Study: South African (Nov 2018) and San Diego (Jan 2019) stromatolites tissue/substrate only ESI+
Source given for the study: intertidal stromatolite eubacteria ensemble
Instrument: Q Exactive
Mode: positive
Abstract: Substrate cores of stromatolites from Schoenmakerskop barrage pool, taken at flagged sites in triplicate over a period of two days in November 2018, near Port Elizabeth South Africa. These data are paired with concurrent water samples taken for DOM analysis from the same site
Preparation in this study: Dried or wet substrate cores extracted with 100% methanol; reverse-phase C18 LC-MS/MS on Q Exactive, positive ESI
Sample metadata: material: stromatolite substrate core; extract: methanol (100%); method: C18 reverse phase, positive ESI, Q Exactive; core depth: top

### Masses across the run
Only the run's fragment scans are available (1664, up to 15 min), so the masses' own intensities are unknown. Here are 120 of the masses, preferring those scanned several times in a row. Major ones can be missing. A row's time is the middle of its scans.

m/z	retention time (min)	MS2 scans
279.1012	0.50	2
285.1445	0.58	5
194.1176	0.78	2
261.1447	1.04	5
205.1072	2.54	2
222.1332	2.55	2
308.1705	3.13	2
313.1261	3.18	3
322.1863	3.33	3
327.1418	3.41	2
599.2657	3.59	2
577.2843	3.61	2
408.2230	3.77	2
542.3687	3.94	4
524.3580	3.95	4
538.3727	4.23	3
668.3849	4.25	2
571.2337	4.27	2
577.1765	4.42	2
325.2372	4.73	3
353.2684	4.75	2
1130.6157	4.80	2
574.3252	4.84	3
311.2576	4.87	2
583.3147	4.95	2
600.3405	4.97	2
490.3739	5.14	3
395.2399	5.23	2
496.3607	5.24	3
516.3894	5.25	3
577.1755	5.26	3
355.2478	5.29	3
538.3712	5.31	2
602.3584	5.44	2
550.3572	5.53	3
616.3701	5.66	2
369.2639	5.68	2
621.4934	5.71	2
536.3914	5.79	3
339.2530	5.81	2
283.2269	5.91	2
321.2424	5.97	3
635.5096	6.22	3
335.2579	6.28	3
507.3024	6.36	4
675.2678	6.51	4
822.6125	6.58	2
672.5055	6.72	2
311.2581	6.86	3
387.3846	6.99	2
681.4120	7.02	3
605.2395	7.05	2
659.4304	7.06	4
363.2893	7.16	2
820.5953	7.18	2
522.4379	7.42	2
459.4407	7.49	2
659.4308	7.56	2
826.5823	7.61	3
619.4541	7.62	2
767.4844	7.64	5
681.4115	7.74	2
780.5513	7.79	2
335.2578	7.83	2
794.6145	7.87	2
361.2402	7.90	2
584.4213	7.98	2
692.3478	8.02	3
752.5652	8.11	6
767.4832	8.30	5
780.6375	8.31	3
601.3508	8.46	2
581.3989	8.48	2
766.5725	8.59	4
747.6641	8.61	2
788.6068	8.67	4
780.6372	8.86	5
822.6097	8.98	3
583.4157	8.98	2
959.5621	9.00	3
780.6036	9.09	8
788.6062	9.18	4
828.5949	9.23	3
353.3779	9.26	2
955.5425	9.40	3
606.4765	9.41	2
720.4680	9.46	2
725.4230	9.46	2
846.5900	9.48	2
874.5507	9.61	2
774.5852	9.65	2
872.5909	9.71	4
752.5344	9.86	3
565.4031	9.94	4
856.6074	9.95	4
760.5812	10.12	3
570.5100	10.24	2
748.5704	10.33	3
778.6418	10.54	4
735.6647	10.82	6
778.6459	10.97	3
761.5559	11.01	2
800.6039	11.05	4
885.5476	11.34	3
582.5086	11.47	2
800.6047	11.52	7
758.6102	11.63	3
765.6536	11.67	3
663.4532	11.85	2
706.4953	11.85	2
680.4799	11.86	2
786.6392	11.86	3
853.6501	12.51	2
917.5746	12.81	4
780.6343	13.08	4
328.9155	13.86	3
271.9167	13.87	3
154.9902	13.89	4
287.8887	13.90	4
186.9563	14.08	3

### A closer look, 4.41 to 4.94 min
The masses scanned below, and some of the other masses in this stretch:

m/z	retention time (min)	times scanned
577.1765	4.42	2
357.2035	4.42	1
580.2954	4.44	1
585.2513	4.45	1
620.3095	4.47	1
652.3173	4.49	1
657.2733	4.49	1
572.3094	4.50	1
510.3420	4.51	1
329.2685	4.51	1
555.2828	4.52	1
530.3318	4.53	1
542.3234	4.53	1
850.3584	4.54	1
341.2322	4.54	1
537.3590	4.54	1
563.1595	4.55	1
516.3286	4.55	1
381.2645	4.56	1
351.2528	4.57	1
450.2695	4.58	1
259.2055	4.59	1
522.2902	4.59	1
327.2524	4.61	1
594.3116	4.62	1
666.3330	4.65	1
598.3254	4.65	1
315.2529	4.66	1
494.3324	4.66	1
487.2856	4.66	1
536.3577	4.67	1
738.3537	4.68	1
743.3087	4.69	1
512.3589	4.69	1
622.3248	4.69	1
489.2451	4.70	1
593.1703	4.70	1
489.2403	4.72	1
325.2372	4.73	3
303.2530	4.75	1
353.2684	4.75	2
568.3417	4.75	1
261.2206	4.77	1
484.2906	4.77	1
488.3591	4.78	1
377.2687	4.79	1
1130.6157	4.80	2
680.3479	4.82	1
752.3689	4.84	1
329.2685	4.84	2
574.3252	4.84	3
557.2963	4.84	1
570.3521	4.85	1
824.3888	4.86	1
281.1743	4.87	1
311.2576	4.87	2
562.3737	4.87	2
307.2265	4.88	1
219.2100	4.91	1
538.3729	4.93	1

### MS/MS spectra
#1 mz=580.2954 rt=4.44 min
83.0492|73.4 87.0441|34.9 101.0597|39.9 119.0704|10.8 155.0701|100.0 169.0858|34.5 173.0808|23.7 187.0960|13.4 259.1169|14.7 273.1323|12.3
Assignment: C26H46NO13+; most likely C26H42O13 as [M+NH4]+. No structure assigned. (p = 0.97). Likely class: Carboxylic acids and derivatives.
Annotated peaks: 83.0492 = C5H7O+ | 87.0441 = C4H7O2+ | 101.0597 = C5H9O2+ | 119.0704 = C5H11O3+ | 155.0701 = C8H11O3+ | 169.0858 = C9H13O3+ | 173.0808 = C8H13O4+ | 187.0960 = C9H15O4+ | 259.1169 = C12H19O6+ | 273.1323 = C13H21O6+

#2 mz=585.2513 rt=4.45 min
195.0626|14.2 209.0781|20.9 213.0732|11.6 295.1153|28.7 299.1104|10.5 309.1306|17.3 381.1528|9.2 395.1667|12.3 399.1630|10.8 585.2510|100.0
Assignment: Appears at about the same time as scan 1, and together they fit one molecule, C26H42O13, as [M+NH4]+ there and [M+Na]+ here. The ion is then C26H42NaO13+.
Annotated peaks: 195.0626 = C8H12NaO4+ | 209.0781 = C9H14NaO4+ | 213.0732 = C8H14NaO5+ | 295.1153 = C13H20NaO6+ | 299.1104 = C12H20NaO7+ | 309.1306 = C14H22NaO6+ | 395.1667 = C18H28NaO8+ | 399.1630 = C17H28NaO9+ | 585.2510 = C26H42NaO13+ (precursor)

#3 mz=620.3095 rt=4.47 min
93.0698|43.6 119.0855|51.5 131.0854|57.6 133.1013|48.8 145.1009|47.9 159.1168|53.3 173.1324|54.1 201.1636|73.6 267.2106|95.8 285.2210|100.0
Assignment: By mass alone: 173.1324 C13H17+, 159.1168 C12H15+, 145.1009 C11H13+, 133.1013 C10H13+, 131.0854 C10H11+, 119.0855 C9H11+, 93.0698 C7H9+. No confident formula. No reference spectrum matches.

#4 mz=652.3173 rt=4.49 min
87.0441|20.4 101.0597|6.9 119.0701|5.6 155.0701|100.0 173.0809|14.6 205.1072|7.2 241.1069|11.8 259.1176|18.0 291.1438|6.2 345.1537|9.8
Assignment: C29H50NO15+; most likely C29H46O15 as [M+NH4]+. No structure assigned. (p = 0.93). Likely class: Carboxylic acids and derivatives.
Candidates for C29H46O15 [M+NH4]+, with the chance of each: COC(=O)CC(C)OC(=O)CC(C)OC(=O)CC(C)OC(=O)CC(C)OC(=O)CC(C)OC(=O)CC(C)OC(=O)CC(C)O (in silico), p=0.15 | other, p=0.85
Annotated peaks: 87.0441 = C4H7O2+ | 101.0597 = C5H9O2+ | 119.0701 = C5H11O3+ | 155.0701 = C8H11O3+ | 173.0809 = C8H13O4+ | 205.1072 = C9H17O5+ | 241.1069 = C12H17O5+ | 259.1176 = C12H19O6+ | 291.1438 = C13H23O7+ | 345.1537 = C16H25O8+

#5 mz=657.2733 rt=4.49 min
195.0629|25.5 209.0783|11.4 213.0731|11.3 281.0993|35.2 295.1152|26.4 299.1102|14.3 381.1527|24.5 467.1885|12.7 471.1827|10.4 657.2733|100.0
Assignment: Appears at about the same time as scan 4, and the two masses fit one molecule, C29H46O15, as [M+NH4]+ there and [M+Na]+ here. The ion is then C29H46NaO15+.
Candidates for C29H46O15 [M+Na]+, with the chance of each: COC(=O)CC(C)OC(=O)CC(C)OC(=O)CC(C)OC(=O)CC(C)OC(=O)CC(C)OC(=O)CC(C)OC(=O)CC(C)O (in silico), p=0.18 | other, p=0.82
Annotated peaks: 195.0629 = C8H12NaO4+ | 209.0783 = C9H14NaO4+ | 213.0731 = C8H14NaO5+ | 281.0993 = C12H18NaO6+ | 295.1152 = C13H20NaO6+ | 299.1102 = C12H20NaO7+ | 467.1885 = C21H32NaO10+ | 471.1827 = C20H32NaO11+ | 657.2733 = C29H46NaO15+ (precursor)

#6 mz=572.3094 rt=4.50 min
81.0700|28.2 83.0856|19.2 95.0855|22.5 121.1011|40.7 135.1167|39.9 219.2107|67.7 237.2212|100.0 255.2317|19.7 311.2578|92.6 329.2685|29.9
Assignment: Likely the lipid SQMG 16:1 (C25H46O11S, [M+NH4]+). (p = 0.79).
Annotated peaks: 81.0700 = C6H9+ | 83.0856 = C6H11+ | 95.0855 = C7H11+ | 121.1011 = C9H13+ | 135.1167 = C10H15+ | 219.2107 = C16H27+ | 237.2212 = C16H29O+ | 255.2317 = C16H31O2+ | 311.2578 = C19H35O3+ | 329.2685 = C19H37O4+

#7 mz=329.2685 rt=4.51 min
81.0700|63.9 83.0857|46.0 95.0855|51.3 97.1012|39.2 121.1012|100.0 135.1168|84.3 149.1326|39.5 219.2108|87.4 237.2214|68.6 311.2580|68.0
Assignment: Composition C19H37O4+; not identified further. (p = 1.00). Likely class: Glycerolipids.
Annotated peaks: 81.0700 = C6H9+ | 83.0857 = C6H11+ | 95.0855 = C7H11+ | 97.1012 = C7H13+ | 121.1012 = C9H13+ | 135.1168 = C10H15+ | 149.1326 = C11H17+ | 219.2108 = C16H27+ | 237.2214 = C16H29O+ (loss of C3H8O3) | 311.2580 = C19H35O3+ (loss of H2O)

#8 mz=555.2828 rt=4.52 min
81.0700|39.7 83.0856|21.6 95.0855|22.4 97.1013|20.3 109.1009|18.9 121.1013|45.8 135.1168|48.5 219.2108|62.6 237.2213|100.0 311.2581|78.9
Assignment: Comes out with scan 6, and the two masses fit one molecule, C25H46O11S, as [M+NH4]+ there and [M+H]+ here. That would make the ion C25H47O11S+.
Annotated peaks: 81.0700 = C6H9+ | 83.0856 = C6H11+ | 95.0855 = C7H11+ | 97.1013 = C7H13+ | 109.1009 = C8H13+ | 121.1013 = C9H13+ | 135.1168 = C10H15+ | 219.2108 = C16H27+ | 237.2213 = C16H29O+ | 311.2581 = C19H35O3+

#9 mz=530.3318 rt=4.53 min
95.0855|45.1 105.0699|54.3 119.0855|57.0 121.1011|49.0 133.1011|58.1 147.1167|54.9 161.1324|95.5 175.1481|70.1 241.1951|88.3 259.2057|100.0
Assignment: C27H48NO9+; most likely C27H44O9 as [M+NH4]+. No structure assigned. (p = 0.97).
Annotated peaks: 95.0855 = C7H11+ | 105.0699 = C8H9+ | 119.0855 = C9H11+ | 121.1011 = C9H13+ | 133.1011 = C10H13+ | 147.1167 = C11H15+ | 161.1324 = C12H17+ | 175.1481 = C13H19+ | 241.1951 = C18H25+ | 259.2057 = C18H27O+

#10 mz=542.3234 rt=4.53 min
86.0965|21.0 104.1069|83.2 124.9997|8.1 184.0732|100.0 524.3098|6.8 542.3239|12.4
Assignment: Lipid: LPC 20:5 (C28H48NO7P, [M+H]+). The chain is known only by its carbons and double bonds.
Annotated peaks: 86.0965 = C5H12N+ | 104.1069 = C5H14NO+ | 124.9997 = C2H6O4P+ | 184.0732 = C5H15NO4P+ | 542.3239 = C28H49NO7P+ (precursor)

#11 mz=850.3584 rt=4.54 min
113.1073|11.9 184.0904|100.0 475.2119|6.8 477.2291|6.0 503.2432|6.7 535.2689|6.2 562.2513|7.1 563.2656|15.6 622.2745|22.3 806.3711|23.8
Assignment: Losses from the precursor: CO2 to 806.3711. By mass alone: 113.1073 C6H13N2+. No confident formula. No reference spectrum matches.

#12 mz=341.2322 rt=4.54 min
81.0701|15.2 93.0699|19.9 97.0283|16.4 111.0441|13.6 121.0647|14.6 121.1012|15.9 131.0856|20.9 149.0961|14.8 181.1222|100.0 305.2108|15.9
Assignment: Composition C19H33O5+; not identified further. (p = 0.97).
Annotated peaks: 81.0701 = C6H9+ | 93.0699 = C7H9+ | 97.0283 = C5H5O2+ | 111.0441 = C6H7O2+ | 121.0647 = C8H9O+ | 121.1012 = C9H13+ | 131.0856 = C10H11+ | 149.0961 = C10H13O+ | 181.1222 = C11H17O2+ | 305.2108 = C19H29O3+ (loss of 2 H2O)

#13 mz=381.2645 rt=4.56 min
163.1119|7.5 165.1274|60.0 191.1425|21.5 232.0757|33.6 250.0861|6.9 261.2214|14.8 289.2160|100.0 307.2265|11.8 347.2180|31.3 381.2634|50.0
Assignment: Composition C22H37O5+; not identified further. (p = 0.99).
Annotated peaks: 163.1119 = C11H15O+ | 165.1274 = C11H17O+ | 191.1425 = C13H19O+ | 261.2214 = C18H29O+ | 289.2160 = C19H29O2+ (loss of C3H8O3) | 307.2265 = C19H31O3+ (loss of C3H6O2) | 381.2634 = C22H37O5+ (precursor)

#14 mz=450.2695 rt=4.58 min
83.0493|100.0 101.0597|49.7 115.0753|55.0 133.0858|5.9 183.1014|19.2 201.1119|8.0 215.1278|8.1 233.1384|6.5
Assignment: C21H40NO9+; most likely C21H36O9 as [M+NH4]+. No structure assigned. (p = 0.99). Likely class: Carboxylic acids and derivatives.
Annotated peaks: 83.0493 = C5H7O+ | 101.0597 = C5H9O2+ | 115.0753 = C6H11O2+ | 133.0858 = C6H13O3+ | 183.1014 = C10H15O3+ | 201.1119 = C10H17O4+ | 215.1278 = C11H19O4+ | 233.1384 = C11H21O5+

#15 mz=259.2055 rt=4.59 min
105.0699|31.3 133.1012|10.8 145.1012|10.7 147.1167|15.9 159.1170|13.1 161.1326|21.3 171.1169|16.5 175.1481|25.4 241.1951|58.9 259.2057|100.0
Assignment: Composition C18H27O+; not identified further. (p = 1.00).
Annotated peaks: 105.0699 = C8H9+ | 133.1012 = C10H13+ | 145.1012 = C11H13+ | 147.1167 = C11H15+ | 159.1170 = C12H15+ | 161.1326 = C12H17+ (loss of C6H10O) | 171.1169 = C13H15+ (loss of C5H12O) | 175.1481 = C13H19+ (loss of C5H8O) | 241.1951 = C18H25+ (loss of H2O) | 259.2057 = C18H27O+ (precursor)

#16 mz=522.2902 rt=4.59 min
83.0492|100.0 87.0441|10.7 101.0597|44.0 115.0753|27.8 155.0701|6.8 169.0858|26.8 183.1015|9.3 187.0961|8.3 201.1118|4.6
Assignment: C24H44NO11+; most likely C24H40O11 as [M+NH4]+. No structure assigned. (p = 0.97). Likely class: Carboxylic acids and derivatives.
Annotated peaks: 83.0492 = C5H7O+ | 87.0441 = C4H7O2+ | 101.0597 = C5H9O2+ | 115.0753 = C6H11O2+ | 155.0701 = C8H11O3+ | 169.0858 = C9H13O3+ | 183.1015 = C10H15O3+ | 187.0961 = C9H15O4+ | 201.1118 = C10H17O4+

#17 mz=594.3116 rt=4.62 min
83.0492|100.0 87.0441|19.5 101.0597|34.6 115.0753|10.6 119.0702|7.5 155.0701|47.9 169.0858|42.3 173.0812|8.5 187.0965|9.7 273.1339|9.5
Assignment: C27H48NO13+; most likely C27H44O13 as [M+NH4]+. No structure assigned. (p = 0.99).
Annotated peaks: 83.0492 = C5H7O+ | 87.0441 = C4H7O2+ | 101.0597 = C5H9O2+ | 115.0753 = C6H11O2+ | 119.0702 = C5H11O3+ | 155.0701 = C8H11O3+ | 169.0858 = C9H13O3+ | 173.0812 = C8H13O4+ | 187.0965 = C9H15O4+ | 273.1339 = C13H21O6+

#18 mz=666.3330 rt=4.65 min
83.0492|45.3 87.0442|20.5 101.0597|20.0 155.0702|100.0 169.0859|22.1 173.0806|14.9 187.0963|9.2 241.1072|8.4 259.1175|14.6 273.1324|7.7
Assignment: C30H52NO15+; most likely C30H48O15 as [M+NH4]+. No structure assigned. (p = 0.97). Likely class: Carboxylic acids and derivatives.
Annotated peaks: 83.0492 = C5H7O+ | 87.0442 = C4H7O2+ | 101.0597 = C5H9O2+ | 155.0702 = C8H11O3+ | 169.0859 = C9H13O3+ | 173.0806 = C8H13O4+ | 187.0963 = C9H15O4+ | 241.1072 = C12H17O5+ | 259.1175 = C12H19O6+ | 273.1324 = C13H21O6+

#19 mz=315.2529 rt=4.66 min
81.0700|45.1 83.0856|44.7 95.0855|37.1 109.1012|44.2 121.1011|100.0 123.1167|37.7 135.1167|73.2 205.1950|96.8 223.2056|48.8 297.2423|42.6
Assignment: Composition C18H35O4+; not identified further. (p = 1.00). Likely class: Glycerolipids.
Annotated peaks: 81.0700 = C6H9+ | 83.0856 = C6H11+ | 95.0855 = C7H11+ | 109.1012 = C8H13+ | 121.1011 = C9H13+ | 123.1167 = C9H15+ | 135.1167 = C10H15+ | 205.1950 = C15H25+ | 223.2056 = C15H27O+ (loss of C3H8O3) | 297.2423 = C18H33O3+ (loss of H2O)

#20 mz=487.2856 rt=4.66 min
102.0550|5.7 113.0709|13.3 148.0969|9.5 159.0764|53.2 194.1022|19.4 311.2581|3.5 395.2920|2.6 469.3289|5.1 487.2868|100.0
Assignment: By mass alone: 159.0764 C6H11N2O3+, 148.0969 C6H14NO3+, 113.0709 C5H9N2O+, 102.0550 C4H8NO2+. Ranked ion formulas (unconfirmed): C20H43N2O11+, score 0.10. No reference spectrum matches.

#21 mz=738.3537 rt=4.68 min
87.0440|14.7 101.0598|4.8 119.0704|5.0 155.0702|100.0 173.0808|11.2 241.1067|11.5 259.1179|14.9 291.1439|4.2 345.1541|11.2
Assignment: C33H56NO17+; most likely C33H52O17 as [M+NH4]+. No structure assigned. (p = 0.97). Likely class: Carboxylic acids and derivatives.
Candidates for C33H52O17 [M+NH4]+, with the chance of each: COC(=O)CC(C)OC(=O)CC(C)OC(=O)CC(C)OC(=O)CC(C)OC(=O)CC(C)OC(=O)CC(C)OC(=O)CC(C)OC(=O)CC(C)O (in silico), p=0.19 | other, p=0.81
Annotated peaks: 87.0440 = C4H7O2+ | 101.0598 = C5H9O2+ | 119.0704 = C5H11O3+ | 155.0702 = C8H11O3+ | 173.0808 = C8H13O4+ | 241.1067 = C12H17O5+ | 259.1179 = C12H19O6+ | 291.1439 = C13H23O7+ | 345.1541 = C16H25O8+

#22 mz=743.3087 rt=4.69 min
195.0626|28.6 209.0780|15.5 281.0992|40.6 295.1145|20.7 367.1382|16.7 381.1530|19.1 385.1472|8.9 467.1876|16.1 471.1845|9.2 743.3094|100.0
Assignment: Appears at about the same time as scan 21, and together they fit one molecule, C33H52O17, as [M+NH4]+ there and [M+Na]+ here. So this ion is probably C33H52NaO17+.
Candidates for C33H52O17 [M+Na]+, with the chance of each: COC(=O)CC(C)OC(=O)CC(C)OC(=O)CC(C)OC(=O)CC(C)OC(=O)CC(C)OC(=O)CC(C)OC(=O)CC(C)OC(=O)CC(C)O (in silico), p=0.16 | other, p=0.84
Annotated peaks: 195.0626 = C8H12NaO4+ | 209.0780 = C9H14NaO4+ | 281.0992 = C12H18NaO6+ | 295.1145 = C13H20NaO6+ | 367.1382 = C18H23O8+ | 385.1472 = C16H26NaO9+ | 467.1876 = C21H32NaO10+ | 743.3094 = C33H52NaO17+ (precursor)

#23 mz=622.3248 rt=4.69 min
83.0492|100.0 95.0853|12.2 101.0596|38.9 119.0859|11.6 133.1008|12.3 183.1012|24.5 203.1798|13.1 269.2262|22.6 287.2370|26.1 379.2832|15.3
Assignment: By mass alone: 133.1008 C10H13+, 119.0859 C9H11+, 101.0596 C5H9O2+, 95.0853 C7H11+, 83.0492 C5H7O+. No confident formula. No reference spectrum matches.

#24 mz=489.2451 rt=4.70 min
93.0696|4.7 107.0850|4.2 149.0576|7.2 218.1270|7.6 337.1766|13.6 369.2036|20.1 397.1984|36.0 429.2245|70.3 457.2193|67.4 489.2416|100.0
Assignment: Losses from the precursor: CH4O to 457.2193, C2H4O2 to 429.2245. By mass alone: 107.0850 C8H11+, 93.0696 C7H9+. Ranked ion formulas (unconfirmed): C25H38NaO8+, score 0.09. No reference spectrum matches.

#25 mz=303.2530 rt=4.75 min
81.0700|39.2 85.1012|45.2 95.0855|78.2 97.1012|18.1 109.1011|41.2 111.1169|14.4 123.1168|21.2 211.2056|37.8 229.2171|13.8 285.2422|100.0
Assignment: Level 3: C17H34O4 | [M+H]+ | MG 14:0 or isomer.
Annotated peaks: 81.0700 = C6H9+ | 85.1012 = C6H13+ | 95.0855 = C7H11+ | 97.1012 = C7H13+ | 109.1011 = C8H13+ | 111.1169 = C8H15+ | 123.1168 = C9H15+ | 211.2056 = C14H27O+ (loss of C3H8O3) | 229.2171 = C14H29O2+ (loss of C3H6O2) | 285.2422 = C17H33O3+ (loss of H2O)

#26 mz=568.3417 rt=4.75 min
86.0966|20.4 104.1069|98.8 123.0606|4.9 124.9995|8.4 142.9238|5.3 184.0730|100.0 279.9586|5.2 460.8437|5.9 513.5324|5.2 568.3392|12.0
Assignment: Fragments are those of a lysophosphatidylcholine. Mass fits LPC 22:6, C30H50NO7P, as [M+H]+.
Annotated peaks: 86.0966 = C5H12N+ | 104.1069 = C5H14NO+ | 124.9995 = C2H6O4P+ | 184.0730 = C5H15NO4P+ | 568.3392 = C30H51NO7P+ (precursor)

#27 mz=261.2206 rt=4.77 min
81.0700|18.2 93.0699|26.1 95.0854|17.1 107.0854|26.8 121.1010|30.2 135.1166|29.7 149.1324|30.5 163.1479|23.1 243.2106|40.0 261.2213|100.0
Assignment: Composition C18H29O+; not identified further. (p = 1.00).
Annotated peaks: 81.0700 = C6H9+ | 93.0699 = C7H9+ | 95.0854 = C7H11+ | 107.0854 = C8H11+ | 121.1010 = C9H13+ | 135.1166 = C10H15+ | 149.1324 = C11H17+ | 163.1479 = C12H19+ (loss of C6H10O) | 243.2106 = C18H27+ (loss of H2O) | 261.2213 = C18H29O+ (precursor)

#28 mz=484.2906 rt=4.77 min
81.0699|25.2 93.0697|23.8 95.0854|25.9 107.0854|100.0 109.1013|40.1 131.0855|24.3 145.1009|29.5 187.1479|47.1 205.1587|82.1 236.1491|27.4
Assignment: Composition C25H42NO8+; not identified further. (p = 0.96).
Annotated peaks: 81.0699 = C6H9+ | 93.0697 = C7H9+ | 95.0854 = C7H11+ | 107.0854 = C8H11+ | 109.1013 = C8H13+ | 131.0855 = C10H11+ | 145.1009 = C11H13+ | 187.1479 = C14H19+ | 205.1587 = C14H21O+ | 236.1491 = C10H22NO5+

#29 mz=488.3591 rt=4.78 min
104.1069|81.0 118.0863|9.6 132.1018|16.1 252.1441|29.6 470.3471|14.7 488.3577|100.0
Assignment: Tentatively CCCCCCC=CCCCCCCCC(=O)OCC(O)COC(OCC[N+](C)(C)C)C(=O)[O-] or a related isomer (C26H49NO7, [M+H]+). (p = 0.64). Likely class: Organonitrogen compounds.
Annotated peaks: 104.1069 = C5H14NO+ | 118.0863 = C5H12NO2+ | 132.1018 = C6H14NO2+ | 252.1441 = C10H22NO6+ | 470.3471 = C26H48NO6+ (loss of H2O) | 488.3577 = C26H50NO7+ (precursor)

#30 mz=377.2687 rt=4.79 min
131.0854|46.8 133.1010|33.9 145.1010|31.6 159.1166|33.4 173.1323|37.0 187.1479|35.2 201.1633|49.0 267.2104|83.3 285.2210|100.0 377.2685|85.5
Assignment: Composition C23H37O4+; not identified further. (p = 1.00).
Annotated peaks: 131.0854 = C10H11+ | 133.1010 = C10H13+ | 145.1010 = C11H13+ | 159.1166 = C12H15+ | 173.1323 = C13H17+ | 187.1479 = C14H19+ | 201.1633 = C15H21+ | 267.2104 = C20H27+ | 285.2210 = C20H29O+ (loss of C3H8O3) | 377.2685 = C23H37O4+ (precursor)

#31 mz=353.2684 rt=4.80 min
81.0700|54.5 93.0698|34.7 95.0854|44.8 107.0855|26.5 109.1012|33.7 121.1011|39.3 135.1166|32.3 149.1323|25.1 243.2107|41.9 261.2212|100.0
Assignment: Composition C21H37O4+; not identified further. (p = 1.00). Likely class: Fatty Acyls.
Annotated peaks: 81.0700 = C6H9+ | 93.0698 = C7H9+ | 95.0854 = C7H11+ | 107.0855 = C8H11+ | 109.1012 = C8H13+ | 121.1011 = C9H13+ | 135.1166 = C10H15+ | 149.1323 = C11H17+ | 243.2107 = C18H27+ | 261.2212 = C18H29O+ (loss of C3H8O3)

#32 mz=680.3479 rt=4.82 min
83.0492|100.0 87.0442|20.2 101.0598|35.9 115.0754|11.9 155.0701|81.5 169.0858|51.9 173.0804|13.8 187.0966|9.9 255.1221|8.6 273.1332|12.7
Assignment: C31H54NO15+; most likely C31H50O15 as [M+NH4]+. No structure assigned. (p = 0.98).
Annotated peaks: 83.0492 = C5H7O+ | 87.0442 = C4H7O2+ | 101.0598 = C5H9O2+ | 115.0754 = C6H11O2+ | 155.0701 = C8H11O3+ | 169.0858 = C9H13O3+ | 173.0804 = C8H13O4+ | 187.0966 = C9H15O4+ | 255.1221 = C13H19O5+ | 273.1332 = C13H21O6+

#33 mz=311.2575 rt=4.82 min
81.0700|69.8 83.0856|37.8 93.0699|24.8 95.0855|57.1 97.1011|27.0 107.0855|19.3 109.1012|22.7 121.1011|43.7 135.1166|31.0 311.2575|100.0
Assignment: Composition C19H35O3+; not identified further. (p = 1.00). Likely class: Glycerolipids.
Annotated peaks: 81.0700 = C6H9+ | 83.0856 = C6H11+ | 93.0699 = C7H9+ | 95.0855 = C7H11+ | 97.1011 = C7H13+ | 107.0855 = C8H11+ | 109.1012 = C8H13+ | 121.1011 = C9H13+ | 135.1166 = C10H15+ | 311.2575 = C19H35O3+ (precursor)

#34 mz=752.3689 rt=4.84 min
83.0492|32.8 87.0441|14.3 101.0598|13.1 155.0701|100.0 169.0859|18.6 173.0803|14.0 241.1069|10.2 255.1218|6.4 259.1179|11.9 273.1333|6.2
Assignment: C34H58NO17+; most likely C34H54O17 as [M+NH4]+. No structure assigned. (p = 0.93). Likely class: Carboxylic acids and derivatives.
Candidates for C34H54O17 [M+NH4]+, with the chance of each: CCOC(=O)CC(C)OC(=O)CC(C)OC(=O)CC(C)OC(=O)CC(C)OC(=O)CC(C)OC(=O)CC(C)OC(=O)CC(C)OC(=O)CC(C)O (in silico), p=0.10 | other, p=0.90
Annotated peaks: 83.0492 = C5H7O+ | 87.0441 = C4H7O2+ | 101.0598 = C5H9O2+ | 155.0701 = C8H11O3+ | 169.0859 = C9H13O3+ | 173.0803 = C8H13O4+ | 241.1069 = C12H17O5+ | 255.1218 = C13H19O5+ | 259.1179 = C12H19O6+ | 273.1333 = C13H21O6+

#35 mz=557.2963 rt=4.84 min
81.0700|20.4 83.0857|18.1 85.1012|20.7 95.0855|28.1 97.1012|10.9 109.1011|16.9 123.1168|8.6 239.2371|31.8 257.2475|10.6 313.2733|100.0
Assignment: C25H49O11S+; most likely C25H48O11S as [M+H]+. No structure assigned. (p = 0.95). Likely class: Glycerolipids.
Annotated peaks: 81.0700 = C6H9+ | 83.0857 = C6H11+ | 85.1012 = C6H13+ | 95.0855 = C7H11+ | 97.1012 = C7H13+ | 109.1011 = C8H13+ | 123.1168 = C9H15+ | 239.2371 = C16H31O+ | 257.2475 = C16H33O2+ | 313.2733 = C19H37O3+

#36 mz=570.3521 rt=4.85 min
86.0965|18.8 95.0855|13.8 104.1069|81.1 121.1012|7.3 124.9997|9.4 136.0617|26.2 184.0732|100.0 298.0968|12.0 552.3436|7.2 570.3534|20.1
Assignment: Likely the lipid LPC 22:5 (C30H52NO7P, [M+H]+). (p = 0.86).
Annotated peaks: 86.0965 = C5H12N+ | 95.0855 = C7H11+ | 104.1069 = C5H14NO+ | 121.1012 = C9H13+ | 124.9997 = C2H6O4P+ | 184.0732 = C5H15NO4P+ | 298.0968 = C14H19O5P+• | 552.3436 = C30H51NO6P+ (loss of H2O) | 570.3534 = C30H53NO7P+ (precursor)

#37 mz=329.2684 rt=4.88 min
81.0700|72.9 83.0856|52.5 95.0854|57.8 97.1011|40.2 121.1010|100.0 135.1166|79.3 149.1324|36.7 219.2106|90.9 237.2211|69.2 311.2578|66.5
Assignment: Composition C19H37O4+; not identified further. (p = 1.00). Likely class: Glycerolipids.
Annotated peaks: 81.0700 = C6H9+ | 83.0856 = C6H11+ | 95.0854 = C7H11+ | 97.1011 = C7H13+ | 121.1010 = C9H13+ | 135.1166 = C10H15+ | 149.1324 = C11H17+ | 219.2106 = C16H27+ | 237.2211 = C16H29O+ (loss of C3H8O3) | 311.2578 = C19H35O3+ (loss of H2O)

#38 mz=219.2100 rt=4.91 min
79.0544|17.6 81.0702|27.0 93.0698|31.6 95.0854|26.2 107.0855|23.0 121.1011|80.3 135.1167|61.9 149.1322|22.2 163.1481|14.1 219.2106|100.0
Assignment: Composition C16H27+; not identified further. Possibly formed in the source. (p = 1.00).
Annotated peaks: 79.0544 = C6H7+ | 81.0702 = C6H9+ | 93.0698 = C7H9+ | 95.0854 = C7H11+ | 107.0855 = C8H11+ | 121.1011 = C9H13+ (loss of C7H14) | 135.1167 = C10H15+ (loss of C6H12) | 149.1322 = C11H17+ (loss of C5H10) | 163.1481 = C12H19+ (loss of C4H8) | 219.2106 = C16H27+ (precursor)

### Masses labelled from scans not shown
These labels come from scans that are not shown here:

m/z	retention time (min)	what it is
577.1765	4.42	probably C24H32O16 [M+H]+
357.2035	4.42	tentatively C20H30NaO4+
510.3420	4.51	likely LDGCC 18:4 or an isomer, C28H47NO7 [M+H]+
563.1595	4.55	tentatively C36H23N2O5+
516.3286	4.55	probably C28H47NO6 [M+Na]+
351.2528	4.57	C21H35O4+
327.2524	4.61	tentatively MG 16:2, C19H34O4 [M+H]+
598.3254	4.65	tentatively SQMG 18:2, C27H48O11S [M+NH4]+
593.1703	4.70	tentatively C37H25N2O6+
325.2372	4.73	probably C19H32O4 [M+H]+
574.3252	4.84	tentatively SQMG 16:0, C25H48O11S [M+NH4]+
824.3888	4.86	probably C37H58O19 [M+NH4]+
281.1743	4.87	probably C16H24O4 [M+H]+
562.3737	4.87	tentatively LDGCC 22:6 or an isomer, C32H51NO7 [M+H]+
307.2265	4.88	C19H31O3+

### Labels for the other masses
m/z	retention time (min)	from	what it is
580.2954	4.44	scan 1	probably C26H42O13 [M+NH4]+
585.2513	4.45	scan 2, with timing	probably [M+Na]+ of the molecule that gives 580.2954 (C26H42O13)
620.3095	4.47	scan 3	no label
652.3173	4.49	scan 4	probably C29H46O15 [M+NH4]+
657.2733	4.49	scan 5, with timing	probably [M+Na]+ of the molecule that gives 652.3173 (C29H46O15)
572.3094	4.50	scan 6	likely SQMG 16:1, C25H46O11S [M+NH4]+
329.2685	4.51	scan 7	C19H37O4+
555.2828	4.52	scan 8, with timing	probably [M+H]+ of the molecule that gives 572.3094 (likely SQMG 16:1)
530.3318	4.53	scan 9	probably C27H44O9 [M+NH4]+
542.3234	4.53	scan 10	LPC 20:5, C28H48NO7P [M+H]+
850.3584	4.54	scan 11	no label
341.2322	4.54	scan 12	C19H33O5+
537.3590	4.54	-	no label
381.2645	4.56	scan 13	C22H37O5+
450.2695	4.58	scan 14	probably C21H36O9 [M+NH4]+
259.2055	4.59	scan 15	C18H27O+
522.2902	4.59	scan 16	probably C24H40O11 [M+NH4]+
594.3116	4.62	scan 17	probably C27H44O13 [M+NH4]+
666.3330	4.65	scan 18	probably C30H48O15 [M+NH4]+
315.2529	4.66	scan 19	C18H35O4+
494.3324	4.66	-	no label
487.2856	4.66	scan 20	no label
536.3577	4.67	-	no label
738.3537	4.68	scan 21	probably C33H52O17 [M+NH4]+
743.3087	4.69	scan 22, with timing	probably [M+Na]+ of the molecule that gives 738.3537 (C33H52O17)
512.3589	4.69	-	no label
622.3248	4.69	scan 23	no label
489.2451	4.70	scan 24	no label
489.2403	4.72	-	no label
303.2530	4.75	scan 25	tentatively MG 14:0 or an isomer, C17H34O4 [M+H]+
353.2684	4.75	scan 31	C21H37O4+
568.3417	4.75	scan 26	LPC 22:6, C30H50NO7P [M+H]+
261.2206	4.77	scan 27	C18H29O+
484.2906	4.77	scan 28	C25H42NO8+
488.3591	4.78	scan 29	tentatively CCCCCCC=CCCCCCCCC(=O)OCC(O)COC(OCC[N+](C)(C)C)C(=O)[O-] or an isomer, C26H49NO7 [M+H]+
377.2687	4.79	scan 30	C23H37O4+
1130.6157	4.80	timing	probably [2M+NH4]+ of the molecule that gives 574.3252 (tentatively SQMG 16:0)
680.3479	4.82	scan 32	probably C31H50O15 [M+NH4]+
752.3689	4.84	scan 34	probably C34H54O17 [M+NH4]+
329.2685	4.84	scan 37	C19H37O4+
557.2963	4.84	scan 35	probably C25H48O11S [M+H]+
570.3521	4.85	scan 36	likely LPC 22:5, C30H52NO7P [M+H]+
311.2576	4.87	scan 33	C19H35O3+
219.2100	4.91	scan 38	C16H27+
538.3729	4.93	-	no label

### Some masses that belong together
- At 4.44 min, 2 masses probably come from one molecule, C26H42O13: 580.2954 [M+NH4]+ and 585.2513 [M+Na]+.
- At 4.49 min, 2 masses probably come from one molecule, C29H46O15: 652.3173 [M+NH4]+ and 657.2733 [M+Na]+.
- At 4.50 min, 2 masses probably come from one molecule, likely SQMG 16:1 (C25H46O11S): 572.3094 [M+NH4]+ and 555.2828 [M+H]+.
- At 4.68 min, 2 masses probably come from one molecule, C33H52O17: 738.3537 [M+NH4]+ and 743.3087 [M+Na]+.
- At 4.84 min, 2 masses probably come from one molecule, tentatively SQMG 16:0 (C25H48O11S): 574.3252 [M+NH4]+ and 1130.6157 [2M+NH4]+.